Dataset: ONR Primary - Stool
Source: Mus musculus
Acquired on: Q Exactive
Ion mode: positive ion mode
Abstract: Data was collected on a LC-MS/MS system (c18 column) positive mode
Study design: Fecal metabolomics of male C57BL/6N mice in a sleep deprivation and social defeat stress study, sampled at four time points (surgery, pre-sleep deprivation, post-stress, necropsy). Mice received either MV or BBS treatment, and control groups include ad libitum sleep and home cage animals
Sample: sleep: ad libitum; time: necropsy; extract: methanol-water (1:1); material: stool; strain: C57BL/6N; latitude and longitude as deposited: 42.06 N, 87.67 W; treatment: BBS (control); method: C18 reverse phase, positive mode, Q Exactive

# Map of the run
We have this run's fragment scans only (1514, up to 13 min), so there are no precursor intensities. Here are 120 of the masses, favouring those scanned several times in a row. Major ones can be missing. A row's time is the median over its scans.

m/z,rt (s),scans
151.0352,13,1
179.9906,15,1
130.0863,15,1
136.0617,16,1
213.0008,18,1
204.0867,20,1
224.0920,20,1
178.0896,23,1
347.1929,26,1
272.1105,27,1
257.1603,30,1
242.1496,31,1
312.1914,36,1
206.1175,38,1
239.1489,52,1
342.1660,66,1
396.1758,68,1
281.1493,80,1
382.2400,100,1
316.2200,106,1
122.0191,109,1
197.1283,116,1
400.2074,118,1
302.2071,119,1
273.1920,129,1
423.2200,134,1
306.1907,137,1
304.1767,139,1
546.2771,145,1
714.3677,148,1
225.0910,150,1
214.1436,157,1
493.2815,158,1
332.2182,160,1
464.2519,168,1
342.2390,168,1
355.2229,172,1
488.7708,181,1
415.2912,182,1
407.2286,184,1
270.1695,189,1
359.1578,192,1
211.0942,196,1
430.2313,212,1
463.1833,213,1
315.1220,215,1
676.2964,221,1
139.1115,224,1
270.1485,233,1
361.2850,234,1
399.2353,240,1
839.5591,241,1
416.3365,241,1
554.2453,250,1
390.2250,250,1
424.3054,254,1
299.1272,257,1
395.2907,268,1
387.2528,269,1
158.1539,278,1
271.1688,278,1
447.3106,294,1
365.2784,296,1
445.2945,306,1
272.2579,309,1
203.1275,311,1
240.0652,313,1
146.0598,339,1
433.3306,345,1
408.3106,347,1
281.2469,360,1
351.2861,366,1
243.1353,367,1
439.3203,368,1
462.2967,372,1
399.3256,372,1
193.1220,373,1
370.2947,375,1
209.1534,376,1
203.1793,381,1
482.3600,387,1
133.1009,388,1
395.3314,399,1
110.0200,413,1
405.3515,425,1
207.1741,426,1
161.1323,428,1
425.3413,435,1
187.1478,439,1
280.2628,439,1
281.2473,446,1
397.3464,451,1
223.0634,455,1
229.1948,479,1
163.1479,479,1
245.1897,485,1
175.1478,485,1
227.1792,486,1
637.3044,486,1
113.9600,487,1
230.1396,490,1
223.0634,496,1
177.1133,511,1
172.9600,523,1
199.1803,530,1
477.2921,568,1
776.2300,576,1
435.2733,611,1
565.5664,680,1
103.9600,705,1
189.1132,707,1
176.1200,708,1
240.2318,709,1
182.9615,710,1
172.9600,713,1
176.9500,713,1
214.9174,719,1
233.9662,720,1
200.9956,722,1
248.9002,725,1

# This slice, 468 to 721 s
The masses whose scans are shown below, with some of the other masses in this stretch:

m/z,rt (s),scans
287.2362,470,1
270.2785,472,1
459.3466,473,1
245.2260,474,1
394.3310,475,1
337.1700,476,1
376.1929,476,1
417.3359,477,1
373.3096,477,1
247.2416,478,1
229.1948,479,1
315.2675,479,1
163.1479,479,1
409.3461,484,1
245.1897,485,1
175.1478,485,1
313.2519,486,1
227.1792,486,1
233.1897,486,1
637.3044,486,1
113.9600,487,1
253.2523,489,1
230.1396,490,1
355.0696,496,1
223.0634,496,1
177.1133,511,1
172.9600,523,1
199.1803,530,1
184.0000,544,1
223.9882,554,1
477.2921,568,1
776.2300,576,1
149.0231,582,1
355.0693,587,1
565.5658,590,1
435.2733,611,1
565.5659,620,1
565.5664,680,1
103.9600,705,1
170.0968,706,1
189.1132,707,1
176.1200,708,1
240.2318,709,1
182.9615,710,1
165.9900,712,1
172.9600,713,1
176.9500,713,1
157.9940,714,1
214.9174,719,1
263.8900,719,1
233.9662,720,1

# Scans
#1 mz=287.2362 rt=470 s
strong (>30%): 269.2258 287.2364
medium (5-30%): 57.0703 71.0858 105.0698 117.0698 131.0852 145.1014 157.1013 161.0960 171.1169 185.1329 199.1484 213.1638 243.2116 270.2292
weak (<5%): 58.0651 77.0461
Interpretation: The ion is C20H31O+. Estimated probability 1.00.
Fragment ions: 57.0703: C4H9+; 71.0858: C5H11+; 105.0698: C8H9+; 117.0698: C9H9+; 131.0852: C10H11+; 145.1014: C11H13+; 157.1013: C12H13+; 161.0960: C11H13O+; 171.1169: C13H15+; 185.1329: C14H17+; 199.1484: C15H19+; 213.1638: C16H21+; 243.2116: C18H27+; 269.2258: C20H29+; 287.2364: C20H31O+ (precursor)

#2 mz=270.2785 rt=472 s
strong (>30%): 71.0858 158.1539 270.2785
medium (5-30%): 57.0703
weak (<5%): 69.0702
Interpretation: Likely formula C17H35NO ([M+H]+, ion C17H36NO+). Estimated probability 0.97.
Candidates for C17H35NO [M+H]+, with the chance of each: N,N-bis(2-ethylhexyl)formamide, CCCCC(CC)CN(C=O)CC(CC)CCCC (0.28); N,N-dioctylformamide, CCCCCCCCN(C=O)CCCCCCCC (0.06); N-octylnonanamide, CCCCCCCCNC(=O)CCCCCCCC (0.04); other (0.62)
Fragment ions: 57.0703: C4H9+; 69.0702: C5H9+; 71.0858: C5H11+; 158.1539: C9H20NO+; 270.2785: C17H36NO+ (precursor)

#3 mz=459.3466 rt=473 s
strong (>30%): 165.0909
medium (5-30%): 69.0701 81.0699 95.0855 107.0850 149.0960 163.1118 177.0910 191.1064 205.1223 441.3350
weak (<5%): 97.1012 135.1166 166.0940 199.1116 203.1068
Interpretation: The ion is C29H47O4+. Estimated probability 1.00. Likely class: Prenol lipids.
Fragment ions: 69.0701: C5H9+; 81.0699: C6H9+; 95.0855: C7H11+; 107.0850: C8H11+; 149.0960: C10H13O+; 163.1118: C11H15O+; 165.0909: C10H13O2+; 177.0910: C11H13O2+; 191.1064: C12H15O2+; 205.1223: C13H17O2+; 441.3350: C29H45O3+

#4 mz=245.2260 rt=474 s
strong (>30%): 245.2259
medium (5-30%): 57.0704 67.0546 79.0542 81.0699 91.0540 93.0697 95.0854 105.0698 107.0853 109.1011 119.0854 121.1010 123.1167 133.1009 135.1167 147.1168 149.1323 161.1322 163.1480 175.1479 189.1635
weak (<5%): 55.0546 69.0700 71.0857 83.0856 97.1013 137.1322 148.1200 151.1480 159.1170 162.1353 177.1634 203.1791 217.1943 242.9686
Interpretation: The ion is C18H29+. Estimated probability 1.00.
Fragment ions: 55.0546: C4H7+; 57.0704: C4H9+; 67.0546: C5H7+; 69.0700: C5H9+; 71.0857: C5H11+; 79.0542: C6H7+; 81.0699: C6H9+; 83.0856: C6H11+; 91.0540: C7H7+; 93.0697: C7H9+; 95.0854: C7H11+; 97.1013: C7H13+; 105.0698: C8H9+; 107.0853: C8H11+; 109.1011: C8H13+; 119.0854: C9H11+; 121.1010: C9H13+; 123.1167: C9H15+; 133.1009: C10H13+; 135.1167: C10H15+; 137.1322: C10H17+; 147.1168: C11H15+; 149.1323: C11H17+; 151.1480: C11H19+; 161.1322: C12H17+; 163.1480: C12H19+; 175.1479: C13H19+; 177.1634: C13H21+; 189.1635: C14H21+; 203.1791: C15H23+; 217.1943: C16H25+; 245.2259: C18H29+ (precursor)

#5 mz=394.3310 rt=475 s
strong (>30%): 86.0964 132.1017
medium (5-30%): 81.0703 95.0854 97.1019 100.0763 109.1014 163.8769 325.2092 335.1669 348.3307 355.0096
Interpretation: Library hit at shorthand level: FA 18:2 amide of leucine | C24H43NO3 | [M+H]+. Double-bond position and branching are not determined. Belongs to N-acyl amide.
Fragment ions: 81.0703: C6H9+; 86.0964: C5H12N+; 95.0854: C7H11+; 109.1014: C8H13+; 132.1017: C6H14NO2+

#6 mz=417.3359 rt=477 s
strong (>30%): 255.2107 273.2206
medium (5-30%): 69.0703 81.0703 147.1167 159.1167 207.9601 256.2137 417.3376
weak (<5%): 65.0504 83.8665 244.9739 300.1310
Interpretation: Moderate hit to Tigogenin, CC1CCC2(OC1)OC1CC3C4CCC5CC(O)CCC5(C)C4CCC3(C)C1C2C; C27H44O3 as [M+H]+. The formula is firmer than the structure. Compound class: Lipids and lipid-like molecules / Prenol lipids.
Fragment ions: 69.0703: C5H9+; 81.0703: C6H9+; 147.1167: C11H15+; 159.1167: C12H15+; 255.2107: C19H27+; 273.2206: C19H29O+; 417.3376: C27H45O3+ (precursor)

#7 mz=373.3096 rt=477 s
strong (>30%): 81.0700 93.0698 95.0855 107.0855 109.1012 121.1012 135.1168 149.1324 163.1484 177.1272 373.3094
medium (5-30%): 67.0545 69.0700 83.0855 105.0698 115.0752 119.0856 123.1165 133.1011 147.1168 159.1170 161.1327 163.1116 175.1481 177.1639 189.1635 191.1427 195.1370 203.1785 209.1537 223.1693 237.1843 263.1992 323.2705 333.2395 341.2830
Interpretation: Level 3: related to the [M+H-H2O]+ ion of Lithocholic acid, CC(CCC(=O)O)C1CCC2C3CCC4CC(O)CCC4(C)C3CCC12C, with +CH2 (+14.0157 Da). (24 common, 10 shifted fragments) That gives C25H41O2+. Likely change: one more CH2 (methylated form or homolog). The formula is firmer than the structure.
Fragment ions: 67.0545: C5H7+; 69.0700: C5H9+; 81.0700: C6H9+; 83.0855: C6H11+; 93.0698: C7H9+; 95.0855: C7H11+; 105.0698: C8H9+; 107.0855: C8H11+; 109.1012: C8H13+; 115.0752: C6H11O2+; 119.0856: C9H11+; 121.1012: C9H13+; 123.1165: C9H15+; 133.1011: C10H13+; 135.1168: C10H15+; 147.1168: C11H15+; 149.1324: C11H17+; 159.1170: C12H15+; 161.1327: C12H17+; 163.1116: C11H15O+; 163.1484: C12H19+; 175.1481: C13H19+; 177.1272: C12H17O+; 177.1639: C13H21+; 189.1635: C14H21+; 191.1427: C13H19O+; 195.1370: C12H19O2+; 203.1785: C15H23+; 209.1537: C13H21O2+; 373.3094: C25H41O2+ (precursor)

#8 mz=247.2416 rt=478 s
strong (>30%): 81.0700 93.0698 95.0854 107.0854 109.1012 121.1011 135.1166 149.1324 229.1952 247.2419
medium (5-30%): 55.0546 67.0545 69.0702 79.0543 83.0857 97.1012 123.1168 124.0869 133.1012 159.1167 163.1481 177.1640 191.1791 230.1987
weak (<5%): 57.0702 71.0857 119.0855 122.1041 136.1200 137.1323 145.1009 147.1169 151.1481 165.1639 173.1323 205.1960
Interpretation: The ion is C18H31+. Estimated probability 1.00.
Fragment ions: 55.0546: C4H7+; 57.0702: C4H9+; 67.0545: C5H7+; 69.0702: C5H9+; 71.0857: C5H11+; 79.0543: C6H7+; 81.0700: C6H9+; 83.0857: C6H11+; 93.0698: C7H9+; 95.0854: C7H11+; 97.1012: C7H13+; 107.0854: C8H11+; 109.1012: C8H13+; 121.1011: C9H13+; 123.1168: C9H15+; 133.1012: C10H13+; 135.1166: C10H15+; 137.1323: C10H17+; 147.1169: C11H15+; 149.1324: C11H17+; 163.1481: C12H19+; 177.1640: C13H21+; 191.1791: C14H23+; 247.2419: C18H31+ (precursor)

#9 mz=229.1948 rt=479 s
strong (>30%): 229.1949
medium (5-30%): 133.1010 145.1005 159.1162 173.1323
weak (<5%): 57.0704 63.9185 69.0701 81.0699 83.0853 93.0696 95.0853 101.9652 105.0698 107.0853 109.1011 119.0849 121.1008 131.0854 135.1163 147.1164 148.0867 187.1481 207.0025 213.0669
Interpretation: The ion is C17H25+. Estimated probability 0.99.
Fragment ions: 57.0704: C4H9+; 69.0701: C5H9+; 81.0699: C6H9+; 83.0853: C6H11+; 93.0696: C7H9+; 95.0853: C7H11+; 105.0698: C8H9+; 107.0853: C8H11+; 109.1011: C8H13+; 119.0849: C9H11+; 121.1008: C9H13+; 131.0854: C10H11+; 133.1010: C10H13+; 135.1163: C10H15+; 145.1005: C11H13+; 147.1164: C11H15+; 159.1162: C12H15+; 173.1323: C13H17+; 187.1481: C14H19+; 229.1949: C17H25+ (precursor)

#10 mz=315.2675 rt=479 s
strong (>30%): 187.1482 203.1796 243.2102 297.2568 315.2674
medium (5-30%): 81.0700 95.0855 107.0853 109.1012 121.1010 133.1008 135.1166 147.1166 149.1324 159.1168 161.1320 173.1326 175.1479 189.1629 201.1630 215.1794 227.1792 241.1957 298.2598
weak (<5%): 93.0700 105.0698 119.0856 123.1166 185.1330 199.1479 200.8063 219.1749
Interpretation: The ion is C22H35O+. Estimated probability 1.00. Likely class: Steroids and steroid derivatives.
Fragment ions: 81.0700: C6H9+; 93.0700: C7H9+; 95.0855: C7H11+; 105.0698: C8H9+; 107.0853: C8H11+; 109.1012: C8H13+; 119.0856: C9H11+; 121.1010: C9H13+; 123.1166: C9H15+; 133.1008: C10H13+; 135.1166: C10H15+; 147.1166: C11H15+; 149.1324: C11H17+; 159.1168: C12H15+; 161.1320: C12H17+; 173.1326: C13H17+; 175.1479: C13H19+; 185.1330: C14H17+; 187.1482: C14H19+; 189.1629: C14H21+; 199.1479: C15H19+; 201.1630: C15H21+; 203.1796: C15H23+; 215.1794: C16H23+; 219.1749: C15H23O+; 227.1792: C17H23+; 241.1957: C18H25+; 243.2102: C18H27+; 297.2568: C22H33+; 315.2674: C22H35O+ (precursor)

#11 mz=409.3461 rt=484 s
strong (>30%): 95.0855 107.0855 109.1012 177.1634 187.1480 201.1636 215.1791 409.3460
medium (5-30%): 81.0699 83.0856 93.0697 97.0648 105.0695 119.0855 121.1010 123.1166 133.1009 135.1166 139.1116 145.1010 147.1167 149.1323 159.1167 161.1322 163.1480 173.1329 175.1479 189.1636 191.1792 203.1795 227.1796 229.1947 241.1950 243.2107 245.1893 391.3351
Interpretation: The ion is C29H45O+. Estimated probability 1.00.
Fragment ions: 81.0699: C6H9+; 83.0856: C6H11+; 93.0697: C7H9+; 95.0855: C7H11+; 97.0648: C6H9O+; 105.0695: C8H9+; 107.0855: C8H11+; 109.1012: C8H13+; 119.0855: C9H11+; 121.1010: C9H13+; 123.1166: C9H15+; 133.1009: C10H13+; 135.1166: C10H15+; 139.1116: C9H15O+; 145.1010: C11H13+; 147.1167: C11H15+; 149.1323: C11H17+; 159.1167: C12H15+; 161.1322: C12H17+; 163.1480: C12H19+; 173.1329: C13H17+; 175.1479: C13H19+; 177.1634: C13H21+; 187.1480: C14H19+; 189.1636: C14H21+; 191.1792: C14H23+; 201.1636: C15H21+; 203.1795: C15H23+; 215.1791: C16H23+; 227.1796: C17H23+; 229.1947: C17H25+; 241.1950: C18H25+; 243.2107: C18H27+; 245.1893: C17H25O+; 391.3351: C29H43+; 409.3460: C29H45O+ (precursor)

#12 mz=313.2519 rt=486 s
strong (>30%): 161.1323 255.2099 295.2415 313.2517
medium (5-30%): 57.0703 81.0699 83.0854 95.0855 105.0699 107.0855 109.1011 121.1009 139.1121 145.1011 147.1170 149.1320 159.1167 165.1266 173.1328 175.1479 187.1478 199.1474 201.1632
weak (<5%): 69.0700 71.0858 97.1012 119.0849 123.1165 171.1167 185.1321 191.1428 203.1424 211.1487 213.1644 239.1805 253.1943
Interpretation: The ion is C22H33O+. Estimated probability 0.98.
Candidates, with the chance of each: CC(C=O)C1CCC2C3=CC=C4CCCCC4(C)C3CCC21C as [M+H]+ (0.11); CC(C=O)C1CCC2C3CC=C4CC(O)CCC4(C)C3CCC12C as [M+H-H2O]+ (0.08); CC(=O)C1CCC2C3=CC=C4CC(C)CCC4(C)C3CCC12C as [M+H]+ (0.04); CC(=O)C1C(C)CC2C3CCC4CC=CCC4(C)C3=CCC21C as [M+H]+ (0.04); other (0.73)
Fragment ions: 57.0703: C4H9+; 69.0700: C5H9+; 71.0858: C5H11+; 81.0699: C6H9+; 83.0854: C6H11+; 95.0855: C7H11+; 97.1012: C7H13+; 105.0699: C8H9+; 107.0855: C8H11+; 109.1011: C8H13+; 119.0849: C9H11+; 121.1009: C9H13+; 123.1165: C9H15+; 139.1121: C9H15O+; 145.1011: C11H13+; 147.1170: C11H15+; 149.1320: C11H17+; 159.1167: C12H15+; 161.1323: C12H17+; 165.1266: C11H17O+; 171.1167: C13H15+; 173.1328: C13H17+; 175.1479: C13H19+; 185.1321: C14H17+; 187.1478: C14H19+; 191.1428: C13H19O+; 199.1474: C15H19+; 201.1632: C15H21+; 203.1424: C14H19O+; 211.1487: C16H19+; 213.1644: C16H21+; 253.1943: C19H25+; 255.2099: C19H27+; 295.2415: C22H31+; 313.2517: C22H33O+ (precursor)

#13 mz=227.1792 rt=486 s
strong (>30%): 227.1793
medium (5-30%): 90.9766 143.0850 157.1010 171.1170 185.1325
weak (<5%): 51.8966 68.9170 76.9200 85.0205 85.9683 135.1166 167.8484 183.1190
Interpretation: The ion is C17H23+. Estimated probability 1.00.
Fragment ions: 135.1166: C10H15+; 143.0850: C11H11+; 157.1010: C12H13+; 171.1170: C13H15+; 185.1325: C14H17+; 227.1793: C17H23+ (precursor)

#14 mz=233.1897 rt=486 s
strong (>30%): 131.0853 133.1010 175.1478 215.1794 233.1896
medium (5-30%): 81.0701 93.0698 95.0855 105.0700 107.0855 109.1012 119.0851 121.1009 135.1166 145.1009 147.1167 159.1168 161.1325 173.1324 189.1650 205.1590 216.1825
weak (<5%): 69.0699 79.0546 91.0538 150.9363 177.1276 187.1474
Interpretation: The ion is C16H25O+. Estimated probability 1.00.
Fragment ions: 81.0701: C6H9+; 93.0698: C7H9+; 95.0855: C7H11+; 105.0700: C8H9+; 107.0855: C8H11+; 109.1012: C8H13+; 119.0851: C9H11+; 121.1009: C9H13+; 131.0853: C10H11+; 133.1010: C10H13+; 135.1166: C10H15+; 145.1009: C11H13+; 147.1167: C11H15+; 159.1168: C12H15+; 161.1325: C12H17+; 173.1324: C13H17+; 175.1478: C13H19+; 205.1590: C14H21O+; 215.1794: C16H23+; 233.1896: C16H25O+ (precursor)

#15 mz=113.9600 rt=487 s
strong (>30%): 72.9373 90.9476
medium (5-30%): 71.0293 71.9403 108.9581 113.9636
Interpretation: Reads as inorganic or metal-containing ion. Estimated probability 0.80.

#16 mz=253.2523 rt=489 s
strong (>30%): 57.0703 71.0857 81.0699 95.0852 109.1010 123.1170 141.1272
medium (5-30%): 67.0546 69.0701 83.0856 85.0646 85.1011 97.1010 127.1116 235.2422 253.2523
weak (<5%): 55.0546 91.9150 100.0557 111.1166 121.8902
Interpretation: The ion is C17H33O+. Estimated probability 1.00. Likely class: Fatty Acyls.
Fragment ions: 55.0546: C4H7+; 57.0703: C4H9+; 67.0546: C5H7+; 69.0701: C5H9+; 71.0857: C5H11+; 81.0699: C6H9+; 83.0856: C6H11+; 85.0646: C5H9O+; 85.1011: C6H13+; 95.0852: C7H11+; 97.1010: C7H13+; 109.1010: C8H13+; 111.1166: C8H15+; 123.1170: C9H15+; 127.1116: C8H15O+; 141.1272: C9H17O+; 235.2422: C17H31+; 253.2523: C17H33O+ (precursor)

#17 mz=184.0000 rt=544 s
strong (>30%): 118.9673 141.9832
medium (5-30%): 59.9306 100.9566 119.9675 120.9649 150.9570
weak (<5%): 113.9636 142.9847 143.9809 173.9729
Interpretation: Reads as inorganic or metal-containing ion. Estimated probability 0.80.

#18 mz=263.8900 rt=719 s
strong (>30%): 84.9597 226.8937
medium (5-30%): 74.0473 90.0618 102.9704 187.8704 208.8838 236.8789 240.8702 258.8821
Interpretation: Reads as inorganic or metal-containing ion. Estimated probability 0.80.

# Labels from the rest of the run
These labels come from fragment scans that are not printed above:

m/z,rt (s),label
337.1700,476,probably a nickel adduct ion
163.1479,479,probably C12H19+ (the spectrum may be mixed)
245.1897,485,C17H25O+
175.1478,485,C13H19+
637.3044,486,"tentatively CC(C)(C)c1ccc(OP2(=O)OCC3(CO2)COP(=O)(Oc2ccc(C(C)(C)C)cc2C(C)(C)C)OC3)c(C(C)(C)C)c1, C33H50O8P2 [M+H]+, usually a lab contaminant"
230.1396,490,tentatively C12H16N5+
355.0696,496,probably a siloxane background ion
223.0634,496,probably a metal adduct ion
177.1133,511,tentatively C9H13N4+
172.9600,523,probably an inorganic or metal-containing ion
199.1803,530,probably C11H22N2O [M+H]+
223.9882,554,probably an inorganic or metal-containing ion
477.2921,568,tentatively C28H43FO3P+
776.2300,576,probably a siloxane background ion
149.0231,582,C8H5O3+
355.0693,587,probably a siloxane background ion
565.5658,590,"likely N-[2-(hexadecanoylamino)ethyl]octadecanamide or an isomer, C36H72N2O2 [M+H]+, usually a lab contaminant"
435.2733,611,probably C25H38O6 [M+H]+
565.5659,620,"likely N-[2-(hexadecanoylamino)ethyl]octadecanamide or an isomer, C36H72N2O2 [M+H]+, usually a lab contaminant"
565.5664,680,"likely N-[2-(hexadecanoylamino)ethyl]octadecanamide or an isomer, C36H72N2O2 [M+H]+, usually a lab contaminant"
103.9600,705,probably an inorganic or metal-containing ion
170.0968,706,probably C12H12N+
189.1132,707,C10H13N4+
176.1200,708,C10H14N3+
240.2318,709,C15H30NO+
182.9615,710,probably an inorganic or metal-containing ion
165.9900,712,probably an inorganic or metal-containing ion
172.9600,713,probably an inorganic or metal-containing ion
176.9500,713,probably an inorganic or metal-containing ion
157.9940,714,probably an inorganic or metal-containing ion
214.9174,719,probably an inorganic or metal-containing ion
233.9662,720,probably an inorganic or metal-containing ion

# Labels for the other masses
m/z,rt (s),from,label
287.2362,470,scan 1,C20H31O+
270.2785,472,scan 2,probably C17H35NO [M+H]+
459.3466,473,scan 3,C29H47O4+
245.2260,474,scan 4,C18H29+
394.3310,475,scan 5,"putatively FA 18:2 amide of leucine, C24H43NO3 [M+H]+"
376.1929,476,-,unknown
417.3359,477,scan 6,"tentatively Tigogenin or an isomer, C27H44O3 [M+H]+"
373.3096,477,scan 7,C25H41O2+
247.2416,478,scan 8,C18H31+
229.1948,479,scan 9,C17H25+
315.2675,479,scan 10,C22H35O+
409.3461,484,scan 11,C29H45O+
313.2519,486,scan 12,C22H33O+
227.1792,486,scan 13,C17H23+
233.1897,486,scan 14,C16H25O+
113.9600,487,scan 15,probably an inorganic or metal-containing ion
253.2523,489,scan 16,C17H33O+
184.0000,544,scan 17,probably an inorganic or metal-containing ion
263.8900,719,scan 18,probably an inorganic or metal-containing ion